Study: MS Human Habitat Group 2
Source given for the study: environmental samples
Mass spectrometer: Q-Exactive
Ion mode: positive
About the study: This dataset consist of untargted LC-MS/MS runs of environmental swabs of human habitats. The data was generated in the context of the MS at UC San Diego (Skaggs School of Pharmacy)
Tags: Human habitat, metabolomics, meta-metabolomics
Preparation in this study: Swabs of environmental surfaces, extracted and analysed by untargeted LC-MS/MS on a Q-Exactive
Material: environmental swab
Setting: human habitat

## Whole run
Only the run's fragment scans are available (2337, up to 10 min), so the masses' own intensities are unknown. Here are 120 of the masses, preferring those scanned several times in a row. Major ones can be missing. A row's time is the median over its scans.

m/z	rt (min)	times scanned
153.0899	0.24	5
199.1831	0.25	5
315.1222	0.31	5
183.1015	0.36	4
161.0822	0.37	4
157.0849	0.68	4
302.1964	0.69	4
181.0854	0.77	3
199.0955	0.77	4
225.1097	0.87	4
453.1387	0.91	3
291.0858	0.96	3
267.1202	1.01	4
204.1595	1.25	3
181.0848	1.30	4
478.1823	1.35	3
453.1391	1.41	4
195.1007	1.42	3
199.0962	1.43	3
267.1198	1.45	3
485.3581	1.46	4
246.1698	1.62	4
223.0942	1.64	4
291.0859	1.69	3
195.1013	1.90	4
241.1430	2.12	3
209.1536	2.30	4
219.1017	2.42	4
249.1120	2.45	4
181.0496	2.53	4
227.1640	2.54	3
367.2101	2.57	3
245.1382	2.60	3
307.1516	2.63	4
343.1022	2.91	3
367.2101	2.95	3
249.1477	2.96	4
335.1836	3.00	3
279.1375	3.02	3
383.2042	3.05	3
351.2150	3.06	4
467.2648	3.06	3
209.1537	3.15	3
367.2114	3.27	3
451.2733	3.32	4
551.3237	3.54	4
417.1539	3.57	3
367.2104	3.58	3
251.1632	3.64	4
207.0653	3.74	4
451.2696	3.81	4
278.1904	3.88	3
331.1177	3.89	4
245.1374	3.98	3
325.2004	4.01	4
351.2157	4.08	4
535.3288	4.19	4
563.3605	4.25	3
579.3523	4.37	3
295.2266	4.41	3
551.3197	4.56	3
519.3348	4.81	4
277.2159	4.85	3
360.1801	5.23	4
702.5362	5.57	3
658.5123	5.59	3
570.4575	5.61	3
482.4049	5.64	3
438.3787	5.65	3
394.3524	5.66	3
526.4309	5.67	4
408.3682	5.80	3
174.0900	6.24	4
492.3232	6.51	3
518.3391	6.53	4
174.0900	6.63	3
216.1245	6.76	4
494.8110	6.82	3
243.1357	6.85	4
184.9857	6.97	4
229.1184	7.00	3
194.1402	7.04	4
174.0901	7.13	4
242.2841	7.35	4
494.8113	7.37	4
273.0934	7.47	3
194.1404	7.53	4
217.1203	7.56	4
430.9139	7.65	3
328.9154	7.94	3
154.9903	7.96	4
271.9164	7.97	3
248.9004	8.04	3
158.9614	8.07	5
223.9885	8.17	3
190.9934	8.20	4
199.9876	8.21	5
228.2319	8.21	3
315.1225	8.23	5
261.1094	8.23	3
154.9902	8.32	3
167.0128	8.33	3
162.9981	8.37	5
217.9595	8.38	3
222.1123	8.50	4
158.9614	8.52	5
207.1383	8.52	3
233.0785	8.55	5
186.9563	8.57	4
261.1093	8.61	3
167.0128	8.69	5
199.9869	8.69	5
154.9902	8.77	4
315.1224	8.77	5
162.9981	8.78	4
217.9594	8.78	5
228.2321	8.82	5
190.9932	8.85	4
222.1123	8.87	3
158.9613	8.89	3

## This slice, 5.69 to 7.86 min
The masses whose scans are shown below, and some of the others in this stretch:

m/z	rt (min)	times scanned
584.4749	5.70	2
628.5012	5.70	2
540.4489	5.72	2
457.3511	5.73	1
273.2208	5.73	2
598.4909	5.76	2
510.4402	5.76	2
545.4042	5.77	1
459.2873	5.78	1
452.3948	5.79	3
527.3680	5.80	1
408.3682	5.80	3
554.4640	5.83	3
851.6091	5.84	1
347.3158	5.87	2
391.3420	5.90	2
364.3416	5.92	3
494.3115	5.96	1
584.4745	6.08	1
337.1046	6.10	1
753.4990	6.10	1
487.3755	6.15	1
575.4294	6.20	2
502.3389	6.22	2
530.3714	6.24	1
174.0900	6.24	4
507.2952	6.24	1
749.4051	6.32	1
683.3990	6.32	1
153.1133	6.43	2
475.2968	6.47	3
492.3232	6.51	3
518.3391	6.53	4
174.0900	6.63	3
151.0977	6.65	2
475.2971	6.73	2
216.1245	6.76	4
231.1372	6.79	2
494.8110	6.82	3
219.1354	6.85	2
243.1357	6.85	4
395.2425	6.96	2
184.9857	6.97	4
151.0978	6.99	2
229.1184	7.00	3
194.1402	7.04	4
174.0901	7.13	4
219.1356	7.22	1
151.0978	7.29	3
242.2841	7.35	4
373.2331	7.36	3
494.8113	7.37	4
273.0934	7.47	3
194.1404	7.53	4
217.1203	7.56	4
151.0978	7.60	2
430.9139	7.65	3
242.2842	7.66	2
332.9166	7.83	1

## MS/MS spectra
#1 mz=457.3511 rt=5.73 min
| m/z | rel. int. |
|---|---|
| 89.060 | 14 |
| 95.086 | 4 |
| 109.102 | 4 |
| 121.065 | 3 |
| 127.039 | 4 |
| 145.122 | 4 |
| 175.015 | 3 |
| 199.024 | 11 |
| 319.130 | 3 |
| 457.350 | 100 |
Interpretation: Ion C24H50NaO6+, likely [M+Na]+ of C24H50O6; structure open. This ion alone may not settle the call. Estimated probability 0.77.
Assigned peaks: 95.086 = C7H11+; 109.102 = C8H13+; 121.065 = C8H9O+; 127.039 = C6H7O3+; 145.122 = C8H17O2+; 457.350 = precursor

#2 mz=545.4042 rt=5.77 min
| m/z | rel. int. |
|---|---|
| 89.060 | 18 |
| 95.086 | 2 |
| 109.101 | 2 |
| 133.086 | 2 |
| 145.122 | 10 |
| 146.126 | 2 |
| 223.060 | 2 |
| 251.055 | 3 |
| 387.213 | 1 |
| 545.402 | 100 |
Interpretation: Ion C28H58NaO8+, likely [M+Na]+ of C28H58O8; structure open. Estimated probability 0.89. Likely class: Organooxygen compounds. This ion alone may not settle the call.
Assigned peaks: 95.086 = C7H11+; 109.101 = C8H13+; 145.122 = C8H17O2+; 545.402 = precursor

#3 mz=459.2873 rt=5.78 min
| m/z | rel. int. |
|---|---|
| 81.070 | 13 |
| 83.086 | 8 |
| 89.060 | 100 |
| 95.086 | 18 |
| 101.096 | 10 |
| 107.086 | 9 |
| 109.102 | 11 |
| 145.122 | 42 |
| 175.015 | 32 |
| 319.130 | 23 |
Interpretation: Tentative formulas, best first: C24H44O6P+ 0.67. If right, neutral C24H43O6P, [M+H]+. If C24H44O6P+: peaks explained: 319.130 C14H24O6P+, 175.015 C6H8O4P+, 145.122 C8H17O2+, 109.102 C8H13+, 107.086 C8H11+, 101.096 C6H13O+, 95.086 C7H11+, 83.086 C6H11+, 81.070 C6H9+.

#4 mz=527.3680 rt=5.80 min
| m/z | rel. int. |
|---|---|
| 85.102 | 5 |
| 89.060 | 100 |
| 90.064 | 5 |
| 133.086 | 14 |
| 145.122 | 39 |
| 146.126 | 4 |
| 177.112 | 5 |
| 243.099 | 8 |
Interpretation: By mass alone: 145.122 C8H17O2+, 133.086 C6H13O3+, 89.060 C4H9O2+. Commonly read as 89.060 (polyethylene glycol unit), though other structures fit.

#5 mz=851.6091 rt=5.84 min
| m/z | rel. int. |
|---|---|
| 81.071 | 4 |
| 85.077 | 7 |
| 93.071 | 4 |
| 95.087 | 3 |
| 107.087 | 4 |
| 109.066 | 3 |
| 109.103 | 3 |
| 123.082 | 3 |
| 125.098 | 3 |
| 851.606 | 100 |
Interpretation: Ion formula probably C43H88NaO14+. This ion alone may not settle the call.

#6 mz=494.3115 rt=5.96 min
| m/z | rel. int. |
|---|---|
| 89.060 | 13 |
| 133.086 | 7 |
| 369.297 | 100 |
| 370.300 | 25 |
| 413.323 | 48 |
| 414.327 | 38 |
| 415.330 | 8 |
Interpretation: By mass alone: 133.086 C6H13O3+, 89.060 C4H9O2+.

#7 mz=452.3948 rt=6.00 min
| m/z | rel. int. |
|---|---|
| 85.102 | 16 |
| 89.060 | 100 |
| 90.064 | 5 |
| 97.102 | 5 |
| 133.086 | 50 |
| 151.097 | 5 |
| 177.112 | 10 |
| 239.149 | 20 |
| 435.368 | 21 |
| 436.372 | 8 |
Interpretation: This mass peaks at the same time as that of scan 1, and the two masses fit one molecule, C24H50O6, as [M+Na]+ there and [M+NH4]+ here. [M+NH4]+ of C24H50O6; a weak lead is CCCCCCCCCCCCCCOCCOCCOCCOCCOCCO or something close to it. Estimated probability 0.55. Likely class: Organooxygen compounds.
Assigned peaks: 85.102 = C6H13+; 97.102 = C7H13+; 151.097 = C6H15O4+; 239.149 = C10H23O6+; 435.368 = C24H51O6+ (NH3 lost)

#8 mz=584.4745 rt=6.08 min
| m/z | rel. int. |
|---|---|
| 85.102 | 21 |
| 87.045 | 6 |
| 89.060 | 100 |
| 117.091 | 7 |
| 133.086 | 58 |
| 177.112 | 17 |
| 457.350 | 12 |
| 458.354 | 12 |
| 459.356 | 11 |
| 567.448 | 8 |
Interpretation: [M+NH4]+ of C30H62O9; a weak lead is CCCCCCCCCCCCCCOCCOCCOCCOCCOCCOCCOCCOCCO or something close to it. Estimated probability 0.53. Likely class: Organooxygen compounds. This scan alone may not settle the call.
Assigned peaks: 85.102 = C6H13+; 87.045 = C4H7O2+; 89.060 = C4H9O2+; 117.091 = C6H13O2+; 133.086 = C6H13O3+; 177.112 = C8H17O4+; 567.448 = C30H63O9+ (NH3 lost)

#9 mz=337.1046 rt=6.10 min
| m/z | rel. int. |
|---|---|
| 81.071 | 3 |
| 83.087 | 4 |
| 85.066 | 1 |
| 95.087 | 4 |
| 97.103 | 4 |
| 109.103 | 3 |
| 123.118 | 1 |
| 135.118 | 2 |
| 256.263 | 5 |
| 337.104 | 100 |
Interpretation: Ion formula probably C18H18NaO5+. The call may need more than this one scan.

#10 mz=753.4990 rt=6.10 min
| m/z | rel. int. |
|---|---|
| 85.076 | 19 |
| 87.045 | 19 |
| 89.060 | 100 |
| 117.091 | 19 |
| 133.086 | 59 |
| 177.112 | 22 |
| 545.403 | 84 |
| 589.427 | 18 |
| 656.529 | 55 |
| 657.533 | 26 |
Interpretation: By mass alone: 133.086 C6H13O3+, 117.091 C6H13O2+, 89.060 C4H9O2+, 87.045 C4H7O2+, 85.076 C4H9N2+. Commonly read as 133.086 (polyethylene glycol unit), 89.060 (polyethylene glycol unit), though other structures fit.

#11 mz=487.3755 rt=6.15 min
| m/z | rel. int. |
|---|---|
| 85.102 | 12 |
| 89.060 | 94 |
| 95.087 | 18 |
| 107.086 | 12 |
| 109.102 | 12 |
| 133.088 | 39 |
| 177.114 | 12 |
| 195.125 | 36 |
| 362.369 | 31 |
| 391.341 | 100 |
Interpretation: By mass alone: 107.086 C8H11+, 89.060 C4H9O2+. Commonly read as 89.060 (polyethylene glycol unit), though other structures fit.

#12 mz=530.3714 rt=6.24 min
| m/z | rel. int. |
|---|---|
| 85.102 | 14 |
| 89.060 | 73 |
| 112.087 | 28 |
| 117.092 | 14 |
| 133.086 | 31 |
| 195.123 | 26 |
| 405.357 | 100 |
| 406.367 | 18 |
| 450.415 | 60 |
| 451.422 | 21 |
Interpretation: Neutral losses: SO3 to 450.415. By mass alone: 133.086 C6H13O3+, 89.060 C4H9O2+. Commonly read as 133.086 (polyethylene glycol unit), 89.060 (polyethylene glycol unit), though other structures fit.

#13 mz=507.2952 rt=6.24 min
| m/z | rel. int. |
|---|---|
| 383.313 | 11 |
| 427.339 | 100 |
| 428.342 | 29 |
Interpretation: [M+Na]+ of C23H48O8S; a weak lead is CCCCCCCCCCCCCCCOCCOCCOCCOCCOS(=O)(=O)O or something close to it. Estimated probability 0.69. Likely class: Organic sulfuric acids and derivatives.
Assigned peaks: 383.313 = C21H44NaO4+; 427.339 = C23H48NaO5+ (SO3 lost)

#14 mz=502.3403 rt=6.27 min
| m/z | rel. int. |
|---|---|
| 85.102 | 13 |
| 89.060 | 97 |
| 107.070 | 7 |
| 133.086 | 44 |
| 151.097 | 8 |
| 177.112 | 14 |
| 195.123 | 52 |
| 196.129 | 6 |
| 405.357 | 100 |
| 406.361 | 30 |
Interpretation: Appears at about the same time as scan 13, and together they fit one molecule, C23H48O8S, as [M+Na]+ there and [M+NH4]+ here. [M+NH4]+ of C23H48O8S; a weak lead is CCCCCCCCCCCCCCCOCCOCCOCCOCCOS(=O)(=O)O or something close to it. Estimated probability 0.65. Likely class: Organic sulfuric acids and derivatives.
Assigned peaks: 85.102 = C6H13+; 89.060 = C4H9O2+; 107.070 = C4H11O3+; 133.086 = C6H13O3+; 151.097 = C6H15O4+; 177.112 = C8H17O4+; 195.123 = C8H19O5+; 405.357 = C23H49O5+ (H3NO3S lost)

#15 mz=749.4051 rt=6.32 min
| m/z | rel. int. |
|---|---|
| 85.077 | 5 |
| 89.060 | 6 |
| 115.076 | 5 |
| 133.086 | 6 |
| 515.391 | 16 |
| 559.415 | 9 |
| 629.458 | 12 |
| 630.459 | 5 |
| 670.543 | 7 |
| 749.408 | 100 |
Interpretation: By mass alone: 133.086 C6H13O3+, 115.076 C6H11O2+, 89.060 C4H9O2+, 85.077 C4H9N2+. Commonly read as 133.086 (polyethylene glycol unit), 89.060 (polyethylene glycol unit), though other structures fit.

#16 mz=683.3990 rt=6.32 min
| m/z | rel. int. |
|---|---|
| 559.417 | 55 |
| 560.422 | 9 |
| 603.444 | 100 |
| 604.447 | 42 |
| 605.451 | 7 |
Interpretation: Ion C31H64NaO12S+, likely [M+Na]+ of C31H64O12S; structure open. Estimated probability 0.81.
Structure candidates for C31H64O12S [M+Na]+, most likely first: CCCCCCCCCCCCCCCOCCOCCOCCOCCOCCOCCOCCOCCOS(=O)(=O)O (in silico) (0.21); other (0.79)
Assigned peaks: 559.417 = C29H60NaO8+; 603.444 = C31H64NaO9+ (SO3 lost)

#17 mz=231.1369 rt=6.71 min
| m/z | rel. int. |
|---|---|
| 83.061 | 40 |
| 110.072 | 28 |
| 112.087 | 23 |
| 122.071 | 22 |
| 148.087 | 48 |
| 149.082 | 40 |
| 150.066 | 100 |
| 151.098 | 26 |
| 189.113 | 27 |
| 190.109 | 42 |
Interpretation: By mass alone: 151.098 C7H11N4+, 148.087 C8H10N3+, 122.071 C6H8N3+, 112.087 C5H10N3+, 83.061 C4H7N2+.

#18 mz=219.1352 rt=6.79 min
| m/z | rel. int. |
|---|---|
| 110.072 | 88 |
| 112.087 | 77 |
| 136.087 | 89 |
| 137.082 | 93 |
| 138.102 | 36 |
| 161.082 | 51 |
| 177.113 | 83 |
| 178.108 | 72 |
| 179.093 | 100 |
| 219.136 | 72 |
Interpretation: Ion formula C10H15N6+; adduct and structure open. Estimated probability 0.97.
Assigned peaks: 110.072 = C5H8N3+; 112.087 = C5H10N3+; 136.087 = C7H10N3+ (C3H5N3 lost); 137.082 = C6H9N4+ (C4H6N2 lost); 138.102 = C7H12N3+ (C3H3N3 lost); 161.082 = C8H9N4+ (C2H6N2 lost); 178.108 = C8H12N5+ (C2H3N lost); 219.136 = precursor

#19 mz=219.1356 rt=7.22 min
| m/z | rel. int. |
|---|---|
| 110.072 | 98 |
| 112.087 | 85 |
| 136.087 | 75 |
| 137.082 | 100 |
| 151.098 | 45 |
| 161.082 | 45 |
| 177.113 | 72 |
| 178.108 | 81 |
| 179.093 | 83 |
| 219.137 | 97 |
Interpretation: Ion formula C10H15N6+; adduct and structure open. This scan alone may not settle the call. Estimated probability 0.91.
Assigned peaks: 110.072 = C5H8N3+; 112.087 = C5H10N3+; 136.087 = C7H10N3+ (C3H5N3 lost); 137.082 = C6H9N4+ (C4H6N2 lost); 151.098 = C7H11N4+ (C3H4N2 lost); 161.082 = C8H9N4+ (C2H6N2 lost); 178.108 = C8H12N5+ (C2H3N lost); 219.137 = precursor

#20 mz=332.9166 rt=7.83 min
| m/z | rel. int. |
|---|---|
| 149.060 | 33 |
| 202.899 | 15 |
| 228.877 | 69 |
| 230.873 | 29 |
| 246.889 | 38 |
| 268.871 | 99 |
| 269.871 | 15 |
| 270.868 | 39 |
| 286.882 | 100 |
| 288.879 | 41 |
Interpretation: Reads as inorganic or metal-containing ion. Estimated probability 0.80.

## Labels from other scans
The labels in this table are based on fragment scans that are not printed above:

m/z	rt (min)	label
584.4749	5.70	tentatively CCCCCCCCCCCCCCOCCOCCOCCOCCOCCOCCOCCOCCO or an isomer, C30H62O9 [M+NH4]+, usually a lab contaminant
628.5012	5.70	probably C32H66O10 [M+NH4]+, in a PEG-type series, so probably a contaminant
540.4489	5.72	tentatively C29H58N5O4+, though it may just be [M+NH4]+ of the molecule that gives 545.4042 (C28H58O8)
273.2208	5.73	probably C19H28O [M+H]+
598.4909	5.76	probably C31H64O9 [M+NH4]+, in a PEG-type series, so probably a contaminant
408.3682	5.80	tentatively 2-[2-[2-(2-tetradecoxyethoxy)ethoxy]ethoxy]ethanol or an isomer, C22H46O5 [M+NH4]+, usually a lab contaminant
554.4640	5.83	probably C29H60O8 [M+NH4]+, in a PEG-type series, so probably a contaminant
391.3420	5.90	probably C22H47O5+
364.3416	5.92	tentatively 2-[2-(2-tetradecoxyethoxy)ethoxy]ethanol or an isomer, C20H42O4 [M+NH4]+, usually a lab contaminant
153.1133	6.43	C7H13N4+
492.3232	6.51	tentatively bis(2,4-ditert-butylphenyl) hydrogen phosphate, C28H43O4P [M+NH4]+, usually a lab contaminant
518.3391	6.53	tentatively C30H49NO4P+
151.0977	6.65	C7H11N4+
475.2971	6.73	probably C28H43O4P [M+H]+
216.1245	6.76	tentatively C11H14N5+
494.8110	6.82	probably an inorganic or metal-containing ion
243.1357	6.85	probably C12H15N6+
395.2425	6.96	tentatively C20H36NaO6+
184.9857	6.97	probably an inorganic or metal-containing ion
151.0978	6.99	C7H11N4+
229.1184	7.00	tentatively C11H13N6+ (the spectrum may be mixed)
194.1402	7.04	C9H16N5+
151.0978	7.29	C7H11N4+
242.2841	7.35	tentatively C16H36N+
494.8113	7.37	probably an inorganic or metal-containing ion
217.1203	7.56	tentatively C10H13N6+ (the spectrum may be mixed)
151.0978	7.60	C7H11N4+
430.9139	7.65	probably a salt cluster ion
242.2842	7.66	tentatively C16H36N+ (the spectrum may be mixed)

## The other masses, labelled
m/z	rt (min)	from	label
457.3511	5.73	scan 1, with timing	probably [M+Na]+ of the molecule that gives 452.3948 (tentatively CCCCCCCCCCCCCCOCCOCCOCCOCCOCCO or an isomer), usually a lab contaminant
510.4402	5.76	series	likely an ethoxylated polymer, one of a series with steps of C2H4O
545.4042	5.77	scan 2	probably C28H58O8 [M+Na]+
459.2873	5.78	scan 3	unlabelled
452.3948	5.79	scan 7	tentatively CCCCCCCCCCCCCCOCCOCCOCCOCCOCCO or an isomer, C24H50O6 [M+NH4]+, usually a lab contaminant
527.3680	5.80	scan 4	unlabelled
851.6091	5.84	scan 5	tentatively C43H88NaO14+
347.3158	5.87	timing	probably [M+H]+ of the molecule that gives 364.3416 (tentatively 2-[2-(2-tetradecoxyethoxy)ethoxy]ethanol or an isomer), usually a lab contaminant
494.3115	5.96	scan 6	unlabelled
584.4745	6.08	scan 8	tentatively CCCCCCCCCCCCCCOCCOCCOCCOCCOCCOCCOCCOCCO or an isomer, C30H62O9 [M+NH4]+, usually a lab contaminant
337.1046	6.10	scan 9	tentatively C18H18NaO5+
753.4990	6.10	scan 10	unlabelled
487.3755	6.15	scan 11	unlabelled
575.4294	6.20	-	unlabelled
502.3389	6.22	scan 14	tentatively CCCCCCCCCCCCCCCOCCOCCOCCOCCOS(=O)(=O)O or an isomer, C23H48O8S [M+NH4]+, usually a lab contaminant
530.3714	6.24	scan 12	unlabelled
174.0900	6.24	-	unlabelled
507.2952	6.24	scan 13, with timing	probably [M+Na]+ of the molecule that gives 502.3389 (tentatively CCCCCCCCCCCCCCCOCCOCCOCCOCCOS(=O)(=O)O or an isomer), usually a lab contaminant
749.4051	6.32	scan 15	unlabelled
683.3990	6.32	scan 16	probably C31H64O12S [M+Na]+
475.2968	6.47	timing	probably [M+H]+ of the molecule that gives 492.3232 (C28H43O4P), usually a lab contaminant
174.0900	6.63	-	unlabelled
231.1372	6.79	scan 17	unlabelled
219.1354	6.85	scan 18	C10H15N6+
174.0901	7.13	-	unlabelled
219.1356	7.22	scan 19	probably C10H15N6+
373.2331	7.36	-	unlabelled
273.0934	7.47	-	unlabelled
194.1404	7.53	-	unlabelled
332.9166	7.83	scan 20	probably an inorganic or metal-containing ion

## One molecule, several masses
- At 5.79 min, 2 masses probably come from one molecule, tentatively CCCCCCCCCCCCCCOCCOCCOCCOCCOCCO or an isomer (C24H50O6), usually a lab contaminant: 452.3948 [M+NH4]+ and 457.3511 [M+Na]+.
- At 5.92 min, 2 masses probably come from one molecule, tentatively 2-[2-(2-tetradecoxyethoxy)ethoxy]ethanol or an isomer (C20H42O4), usually a lab contaminant: 364.3416 [M+NH4]+ and 347.3158 [M+H]+.
- At 6.22 min, 2 masses probably come from one molecule, tentatively CCCCCCCCCCCCCCCOCCOCCOCCOCCOS(=O)(=O)O or an isomer (C23H48O8S), usually a lab contaminant: 502.3389 [M+NH4]+ and 507.2952 [M+Na]+.
- At 6.51 min, 2 masses probably come from one molecule, tentatively bis(2,4-ditert-butylphenyl) hydrogen phosphate (C28H43O4P), usually a lab contaminant: 492.3232 [M+NH4]+ and 475.2968 [M+H]+.